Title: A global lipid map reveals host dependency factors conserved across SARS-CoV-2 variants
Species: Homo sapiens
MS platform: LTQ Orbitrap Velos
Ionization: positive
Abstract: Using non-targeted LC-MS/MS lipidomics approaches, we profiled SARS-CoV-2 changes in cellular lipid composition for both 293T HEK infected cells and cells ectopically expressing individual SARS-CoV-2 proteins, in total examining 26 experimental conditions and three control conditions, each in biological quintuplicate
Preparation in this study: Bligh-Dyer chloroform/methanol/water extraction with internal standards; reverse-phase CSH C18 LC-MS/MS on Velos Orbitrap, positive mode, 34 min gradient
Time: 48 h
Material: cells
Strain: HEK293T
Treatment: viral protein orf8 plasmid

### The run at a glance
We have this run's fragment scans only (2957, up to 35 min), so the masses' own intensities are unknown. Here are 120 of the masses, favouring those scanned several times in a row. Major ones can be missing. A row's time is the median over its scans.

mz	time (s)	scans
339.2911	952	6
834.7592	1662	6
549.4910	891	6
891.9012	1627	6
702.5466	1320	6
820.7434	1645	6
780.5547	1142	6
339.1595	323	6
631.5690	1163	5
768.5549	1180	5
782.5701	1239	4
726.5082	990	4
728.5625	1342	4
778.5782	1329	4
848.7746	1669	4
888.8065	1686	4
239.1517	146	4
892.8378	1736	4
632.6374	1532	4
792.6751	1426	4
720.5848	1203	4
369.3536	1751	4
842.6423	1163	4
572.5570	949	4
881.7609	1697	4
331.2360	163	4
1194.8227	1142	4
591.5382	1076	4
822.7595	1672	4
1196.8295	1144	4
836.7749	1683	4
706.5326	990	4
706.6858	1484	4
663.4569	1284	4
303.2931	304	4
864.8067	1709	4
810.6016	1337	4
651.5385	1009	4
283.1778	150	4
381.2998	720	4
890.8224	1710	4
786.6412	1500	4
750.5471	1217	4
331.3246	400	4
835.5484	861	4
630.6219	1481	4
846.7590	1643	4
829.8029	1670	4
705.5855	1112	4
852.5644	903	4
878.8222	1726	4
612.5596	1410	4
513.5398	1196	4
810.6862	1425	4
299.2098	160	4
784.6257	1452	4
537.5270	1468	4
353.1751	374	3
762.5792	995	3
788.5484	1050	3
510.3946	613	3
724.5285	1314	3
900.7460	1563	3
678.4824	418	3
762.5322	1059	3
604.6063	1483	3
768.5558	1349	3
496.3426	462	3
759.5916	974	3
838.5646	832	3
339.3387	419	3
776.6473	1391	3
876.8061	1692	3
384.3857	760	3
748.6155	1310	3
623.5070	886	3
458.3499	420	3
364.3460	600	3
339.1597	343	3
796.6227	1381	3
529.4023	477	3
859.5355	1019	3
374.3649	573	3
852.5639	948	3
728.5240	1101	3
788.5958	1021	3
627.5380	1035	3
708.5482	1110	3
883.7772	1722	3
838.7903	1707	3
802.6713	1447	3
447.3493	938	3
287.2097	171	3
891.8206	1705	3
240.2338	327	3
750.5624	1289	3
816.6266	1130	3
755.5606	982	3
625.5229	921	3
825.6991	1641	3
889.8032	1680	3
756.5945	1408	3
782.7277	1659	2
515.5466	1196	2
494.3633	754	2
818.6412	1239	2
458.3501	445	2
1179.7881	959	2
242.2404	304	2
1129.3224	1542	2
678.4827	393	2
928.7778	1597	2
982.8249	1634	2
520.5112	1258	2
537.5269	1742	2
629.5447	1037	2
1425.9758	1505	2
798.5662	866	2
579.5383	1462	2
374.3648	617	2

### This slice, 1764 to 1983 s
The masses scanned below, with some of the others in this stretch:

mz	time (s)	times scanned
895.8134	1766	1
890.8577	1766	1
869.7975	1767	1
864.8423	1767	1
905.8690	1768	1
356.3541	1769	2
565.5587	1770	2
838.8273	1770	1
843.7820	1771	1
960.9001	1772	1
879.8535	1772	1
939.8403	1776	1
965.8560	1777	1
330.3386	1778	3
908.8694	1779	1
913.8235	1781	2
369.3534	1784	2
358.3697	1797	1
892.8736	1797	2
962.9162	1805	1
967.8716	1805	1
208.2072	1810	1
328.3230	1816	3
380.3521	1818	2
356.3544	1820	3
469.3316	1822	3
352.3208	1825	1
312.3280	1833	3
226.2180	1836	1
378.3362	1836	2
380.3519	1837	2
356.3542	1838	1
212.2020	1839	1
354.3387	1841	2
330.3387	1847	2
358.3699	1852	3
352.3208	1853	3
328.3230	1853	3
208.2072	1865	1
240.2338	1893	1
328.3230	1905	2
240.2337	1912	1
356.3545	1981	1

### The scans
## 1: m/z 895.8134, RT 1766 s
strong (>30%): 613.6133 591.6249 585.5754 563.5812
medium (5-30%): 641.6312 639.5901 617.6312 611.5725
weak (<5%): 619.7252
Tentative composition C57H108NaO5+. This ion alone may not settle the call.

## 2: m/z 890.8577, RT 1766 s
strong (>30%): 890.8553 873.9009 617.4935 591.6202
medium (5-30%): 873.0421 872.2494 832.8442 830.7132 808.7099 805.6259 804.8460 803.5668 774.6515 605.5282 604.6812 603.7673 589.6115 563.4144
Tentative composition C57H112NO5+. This scan alone may not settle the call.

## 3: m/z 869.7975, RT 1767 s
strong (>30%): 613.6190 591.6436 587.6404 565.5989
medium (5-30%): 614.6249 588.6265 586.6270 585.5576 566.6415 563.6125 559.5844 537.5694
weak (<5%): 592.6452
Tentative composition C55H106NaO5+. This ion alone may not settle the call.

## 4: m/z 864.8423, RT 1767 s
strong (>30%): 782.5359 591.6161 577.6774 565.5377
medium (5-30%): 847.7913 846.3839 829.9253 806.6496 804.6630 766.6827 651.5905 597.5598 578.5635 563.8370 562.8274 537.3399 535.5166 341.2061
Tentative composition C55H110NO5+.

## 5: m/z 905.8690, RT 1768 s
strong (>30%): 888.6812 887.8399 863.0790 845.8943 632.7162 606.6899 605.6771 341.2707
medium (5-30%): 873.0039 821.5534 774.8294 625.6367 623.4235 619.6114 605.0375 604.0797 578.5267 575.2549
Tentative composition C57H113N2O5+. This ion alone may not settle the call.

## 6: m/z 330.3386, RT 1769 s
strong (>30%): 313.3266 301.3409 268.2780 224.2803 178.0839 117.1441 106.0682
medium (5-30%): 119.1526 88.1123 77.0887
Tentative composition C20H44NO2+. Some main peaks are unassigned, so the spectrum may be mixed.

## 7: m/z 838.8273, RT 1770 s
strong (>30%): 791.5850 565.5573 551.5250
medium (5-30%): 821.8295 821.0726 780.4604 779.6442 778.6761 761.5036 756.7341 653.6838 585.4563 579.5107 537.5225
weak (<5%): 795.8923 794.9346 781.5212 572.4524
Tentative composition C53H108NO5+.

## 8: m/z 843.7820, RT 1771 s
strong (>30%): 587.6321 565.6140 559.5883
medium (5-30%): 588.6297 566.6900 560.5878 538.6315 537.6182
Tentative composition C53H104NaO5+. This ion alone may not settle the call.

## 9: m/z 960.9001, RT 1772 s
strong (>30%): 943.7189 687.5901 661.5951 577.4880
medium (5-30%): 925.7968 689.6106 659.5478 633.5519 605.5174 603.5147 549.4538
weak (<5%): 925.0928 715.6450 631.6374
Ion formula C61H118NO6+; adduct and structure open. This scan alone may not settle the call.

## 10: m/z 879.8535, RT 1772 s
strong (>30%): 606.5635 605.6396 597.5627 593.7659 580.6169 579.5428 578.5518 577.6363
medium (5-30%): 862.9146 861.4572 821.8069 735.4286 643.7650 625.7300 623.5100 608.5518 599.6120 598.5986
Tentative composition C55H111N2O5+.

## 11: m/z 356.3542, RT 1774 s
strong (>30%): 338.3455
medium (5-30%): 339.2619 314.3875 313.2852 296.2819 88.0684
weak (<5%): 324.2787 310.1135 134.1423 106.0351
Ion formula C22H46NO2+; adduct and structure open. This scan alone may not settle the call.

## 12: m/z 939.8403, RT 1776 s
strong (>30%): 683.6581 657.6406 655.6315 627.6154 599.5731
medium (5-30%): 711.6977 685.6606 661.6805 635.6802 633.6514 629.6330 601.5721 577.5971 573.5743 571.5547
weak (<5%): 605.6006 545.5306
Tentative composition C61H111O6+. This scan alone may not settle the call.

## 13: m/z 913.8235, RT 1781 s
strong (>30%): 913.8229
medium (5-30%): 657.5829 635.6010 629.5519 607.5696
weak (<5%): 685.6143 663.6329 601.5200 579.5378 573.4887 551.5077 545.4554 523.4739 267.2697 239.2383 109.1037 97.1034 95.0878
C57H110NaO6+; most likely C57H110O6 as [M+Na]+. No structure assigned.
Peaks:
913.8229 = C57H110NaO6+ precursor
685.6143 = C43H82NaO4+
663.6329 = C43H83O4+
657.5829 = C41H78NaO4+
629.5519 = C39H74NaO4+
607.5696 = C39H75O4+
601.5200 = C37H70NaO4+
573.4887 = C35H66NaO4+
551.5077 = C35H67O4+
267.2697 = C18H35O+
239.2383 = C16H31O+

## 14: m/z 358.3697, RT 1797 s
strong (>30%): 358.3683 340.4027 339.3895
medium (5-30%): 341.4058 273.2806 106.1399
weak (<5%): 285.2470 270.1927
Tentative composition C22H48NO2+. Some main peaks are unassigned, so the spectrum may be mixed.

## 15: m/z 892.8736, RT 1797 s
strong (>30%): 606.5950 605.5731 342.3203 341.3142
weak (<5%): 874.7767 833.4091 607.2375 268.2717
Tentative composition C57H114NO5+.

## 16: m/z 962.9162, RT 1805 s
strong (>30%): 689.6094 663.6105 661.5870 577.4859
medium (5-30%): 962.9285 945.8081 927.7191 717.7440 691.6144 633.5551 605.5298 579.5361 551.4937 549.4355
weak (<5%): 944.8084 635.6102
Tentative composition C61H120NO6+. Some main peaks are unassigned, so the spectrum may be mixed.

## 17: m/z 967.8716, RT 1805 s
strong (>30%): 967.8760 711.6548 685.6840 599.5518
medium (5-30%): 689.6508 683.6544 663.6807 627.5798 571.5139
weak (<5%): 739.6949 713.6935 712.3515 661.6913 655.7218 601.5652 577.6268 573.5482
Tentative composition C61H116NaO6+. This ion alone may not settle the call.

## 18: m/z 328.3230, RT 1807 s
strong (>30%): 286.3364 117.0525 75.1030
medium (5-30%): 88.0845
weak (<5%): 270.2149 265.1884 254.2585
Tentative composition C20H42NO2+. Some main peaks are unassigned, so the spectrum may be mixed.

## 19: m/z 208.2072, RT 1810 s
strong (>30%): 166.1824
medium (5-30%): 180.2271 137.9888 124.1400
Tentative composition C14H26N+. Some main peaks are unassigned, so the spectrum may be mixed.

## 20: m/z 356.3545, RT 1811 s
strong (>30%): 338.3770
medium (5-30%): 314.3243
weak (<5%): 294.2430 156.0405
Ion formula C22H46NO2+; adduct and structure open. Some main peaks are unassigned, so the spectrum may be mixed.

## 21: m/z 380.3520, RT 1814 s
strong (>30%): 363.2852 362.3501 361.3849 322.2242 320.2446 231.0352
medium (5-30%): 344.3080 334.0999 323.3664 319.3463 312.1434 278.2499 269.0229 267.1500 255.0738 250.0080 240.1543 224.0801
Tentative composition C22H47NNaO2+. This ion alone may not settle the call. Some main peaks are unassigned, so the spectrum may be mixed.

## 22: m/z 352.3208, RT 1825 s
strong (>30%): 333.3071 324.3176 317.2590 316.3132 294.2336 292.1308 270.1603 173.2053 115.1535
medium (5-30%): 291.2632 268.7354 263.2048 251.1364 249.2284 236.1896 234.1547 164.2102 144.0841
Tentative composition C20H43NNaO2+. This ion alone may not settle the call. Some main peaks are unassigned, so the spectrum may be mixed.

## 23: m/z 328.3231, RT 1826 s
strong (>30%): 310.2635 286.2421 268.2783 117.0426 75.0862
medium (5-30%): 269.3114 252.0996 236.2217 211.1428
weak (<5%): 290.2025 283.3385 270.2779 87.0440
Tentative composition C20H42NO2+. Some main peaks are unassigned, so the spectrum may be mixed.

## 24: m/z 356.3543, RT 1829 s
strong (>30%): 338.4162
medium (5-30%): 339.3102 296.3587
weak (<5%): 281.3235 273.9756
Ion formula C22H46NO2+; adduct and structure open. Some main peaks are unassigned, so the spectrum may be mixed.

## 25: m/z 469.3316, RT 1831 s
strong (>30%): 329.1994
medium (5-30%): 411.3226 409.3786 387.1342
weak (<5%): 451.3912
Tentative composition C28H46NaO4+. This scan alone may not settle the call. Some main peaks are unassigned, so the spectrum may be mixed.

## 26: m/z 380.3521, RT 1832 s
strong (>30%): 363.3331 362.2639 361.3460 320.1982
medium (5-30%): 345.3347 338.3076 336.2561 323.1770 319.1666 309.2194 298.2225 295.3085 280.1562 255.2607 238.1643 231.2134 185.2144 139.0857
Tentative composition C22H47NNaO2+. This ion alone may not settle the call. Some main peaks are unassigned, so the spectrum may be mixed.

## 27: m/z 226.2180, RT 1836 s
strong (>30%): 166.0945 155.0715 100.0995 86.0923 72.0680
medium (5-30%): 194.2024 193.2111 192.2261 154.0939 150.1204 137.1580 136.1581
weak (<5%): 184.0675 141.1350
Tentative composition C14H28NO+. This scan alone may not settle the call. Some main peaks are unassigned, so the spectrum may be mixed.

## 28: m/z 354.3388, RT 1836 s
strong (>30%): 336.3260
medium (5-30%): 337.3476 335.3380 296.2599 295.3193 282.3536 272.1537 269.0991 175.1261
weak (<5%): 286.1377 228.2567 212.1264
Tentative composition C22H44NO2+.

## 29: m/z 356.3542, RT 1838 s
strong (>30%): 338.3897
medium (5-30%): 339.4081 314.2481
Ion formula C22H46NO2+; adduct and structure open. Some main peaks are unassigned, so the spectrum may be mixed.

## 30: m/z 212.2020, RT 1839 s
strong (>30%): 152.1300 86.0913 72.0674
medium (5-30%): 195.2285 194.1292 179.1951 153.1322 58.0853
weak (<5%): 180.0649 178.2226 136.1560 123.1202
Tentative composition C13H26NO+. This scan alone may not settle the call. Some main peaks are unassigned, so the spectrum may be mixed.

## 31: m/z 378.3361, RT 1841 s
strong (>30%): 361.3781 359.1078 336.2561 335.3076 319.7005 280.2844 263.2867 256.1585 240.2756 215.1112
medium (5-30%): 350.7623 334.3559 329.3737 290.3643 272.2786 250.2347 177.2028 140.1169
Tentative composition C22H45NNaO2+. This ion alone may not settle the call. Some main peaks are unassigned, so the spectrum may be mixed.

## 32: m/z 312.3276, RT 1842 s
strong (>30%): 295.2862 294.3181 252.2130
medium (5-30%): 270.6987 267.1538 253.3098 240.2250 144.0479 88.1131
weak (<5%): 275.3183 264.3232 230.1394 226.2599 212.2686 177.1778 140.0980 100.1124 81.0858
C20H42NO+; most likely C20H41NO as [M+H]+. No structure assigned.

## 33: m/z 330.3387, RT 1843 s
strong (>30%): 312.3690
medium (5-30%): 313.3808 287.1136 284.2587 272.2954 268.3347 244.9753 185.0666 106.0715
Tentative composition C20H44NO2+. Some main peaks are unassigned, so the spectrum may be mixed.

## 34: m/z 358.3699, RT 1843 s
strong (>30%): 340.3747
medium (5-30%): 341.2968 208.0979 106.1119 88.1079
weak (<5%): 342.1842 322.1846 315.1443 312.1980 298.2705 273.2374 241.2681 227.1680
Tentative composition C22H48NO2+.

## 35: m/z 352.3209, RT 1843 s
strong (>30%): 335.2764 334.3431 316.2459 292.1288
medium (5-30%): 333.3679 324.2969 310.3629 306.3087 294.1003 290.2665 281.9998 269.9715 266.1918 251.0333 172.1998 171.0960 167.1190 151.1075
Tentative composition C20H43NNaO2+. This ion alone may not settle the call. Some main peaks are unassigned, so the spectrum may be mixed.

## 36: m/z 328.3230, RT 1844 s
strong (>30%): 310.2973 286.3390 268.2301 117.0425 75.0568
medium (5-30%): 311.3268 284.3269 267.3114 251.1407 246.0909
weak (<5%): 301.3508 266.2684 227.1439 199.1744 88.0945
Tentative composition C20H42NO2+. Some main peaks are unassigned, so the spectrum may be mixed.

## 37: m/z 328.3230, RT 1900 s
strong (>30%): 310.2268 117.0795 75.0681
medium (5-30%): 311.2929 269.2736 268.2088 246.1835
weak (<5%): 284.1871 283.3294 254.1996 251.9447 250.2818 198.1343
Ion formula C20H42NO2+; adduct and structure open.

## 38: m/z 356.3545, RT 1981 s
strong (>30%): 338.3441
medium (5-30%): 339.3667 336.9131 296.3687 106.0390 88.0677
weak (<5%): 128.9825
Ion formula C22H46NO2+; adduct and structure open.
Peaks:
338.3441 = C22H44NO+ loss of H2O

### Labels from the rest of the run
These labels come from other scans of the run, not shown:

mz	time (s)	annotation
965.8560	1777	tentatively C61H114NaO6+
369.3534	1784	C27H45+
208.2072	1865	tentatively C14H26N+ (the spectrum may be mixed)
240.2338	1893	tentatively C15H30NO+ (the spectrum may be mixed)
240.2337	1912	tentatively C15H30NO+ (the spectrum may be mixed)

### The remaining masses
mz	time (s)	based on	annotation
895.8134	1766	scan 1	tentatively C57H108NaO5+
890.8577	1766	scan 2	tentatively C57H112NO5+
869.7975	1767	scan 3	tentatively C55H106NaO5+
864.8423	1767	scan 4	tentatively C55H110NO5+
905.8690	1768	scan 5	tentatively C57H113N2O5+
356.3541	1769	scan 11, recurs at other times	probably C22H46NO2+ (perhaps background, or a peak's tail)
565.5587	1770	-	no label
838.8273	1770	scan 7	tentatively C53H108NO5+
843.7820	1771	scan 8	tentatively C53H104NaO5+
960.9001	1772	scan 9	probably C61H118NO6+
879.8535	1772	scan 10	tentatively C55H111N2O5+
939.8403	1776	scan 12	tentatively C61H111O6+
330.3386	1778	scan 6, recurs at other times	tentatively C20H44NO2+ (the spectrum may be mixed) (perhaps background, or a peak's tail)
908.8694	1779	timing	probably [M+NH4]+ of the molecule that gives 913.8235 (C57H110O6)
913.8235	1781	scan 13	probably C57H110O6 [M+Na]+
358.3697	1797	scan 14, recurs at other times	tentatively C22H48NO2+ (the spectrum may be mixed) (perhaps background, or a peak's tail)
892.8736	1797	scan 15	tentatively C57H114NO5+
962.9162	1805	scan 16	tentatively C61H120NO6+ (the spectrum may be mixed)
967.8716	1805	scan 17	tentatively C61H116NaO6+
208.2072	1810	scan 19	tentatively C14H26N+ (the spectrum may be mixed)
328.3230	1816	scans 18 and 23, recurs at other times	tentatively C20H42NO2+ (the spectrum may be mixed) (perhaps background, or a peak's tail)
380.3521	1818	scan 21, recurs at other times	tentatively C22H47NNaO2+ (the spectrum may be mixed) (perhaps background, or a peak's tail)
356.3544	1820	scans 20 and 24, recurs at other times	probably C22H46NO2+ (the spectrum may be mixed) (perhaps background, or a peak's tail)
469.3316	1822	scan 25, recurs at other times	tentatively C28H46NaO4+ (the spectrum may be mixed) (perhaps background, or a peak's tail)
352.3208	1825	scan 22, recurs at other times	tentatively C20H43NNaO2+ (the spectrum may be mixed) (perhaps background, or a peak's tail)
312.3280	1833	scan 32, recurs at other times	probably C20H41NO [M+H]+ (perhaps background, or a peak's tail)
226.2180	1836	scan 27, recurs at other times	tentatively C14H28NO+ (the spectrum may be mixed) (perhaps background, or a peak's tail)
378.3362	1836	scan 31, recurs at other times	tentatively C22H45NNaO2+ (the spectrum may be mixed) (perhaps background, or a peak's tail)
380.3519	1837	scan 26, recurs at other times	tentatively C22H47NNaO2+ (the spectrum may be mixed) (perhaps background, or a peak's tail)
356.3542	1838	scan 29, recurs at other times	probably C22H46NO2+ (the spectrum may be mixed) (perhaps background, or a peak's tail)
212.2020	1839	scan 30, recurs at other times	tentatively C13H26NO+ (the spectrum may be mixed) (perhaps background, or a peak's tail)
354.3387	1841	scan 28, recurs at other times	tentatively C22H44NO2+ (perhaps background, or a peak's tail)
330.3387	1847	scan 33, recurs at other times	tentatively C20H44NO2+ (the spectrum may be mixed) (perhaps background, or a peak's tail)
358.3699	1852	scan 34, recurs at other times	tentatively C22H48NO2+ (perhaps background, or a peak's tail)
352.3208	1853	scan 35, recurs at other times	tentatively C20H43NNaO2+ (the spectrum may be mixed) (perhaps background, or a peak's tail)
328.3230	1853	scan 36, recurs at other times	tentatively C20H42NO2+ (the spectrum may be mixed) (perhaps background, or a peak's tail)
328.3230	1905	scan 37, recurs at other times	C20H42NO2+ (perhaps background, or a peak's tail)
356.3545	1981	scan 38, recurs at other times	C22H46NO2+ (perhaps background, or a peak's tail)

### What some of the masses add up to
- At 1781 s, 2 masses probably come from one molecule, C57H110O6: 913.8235 [M+Na]+ and 908.8694 [M+NH4]+.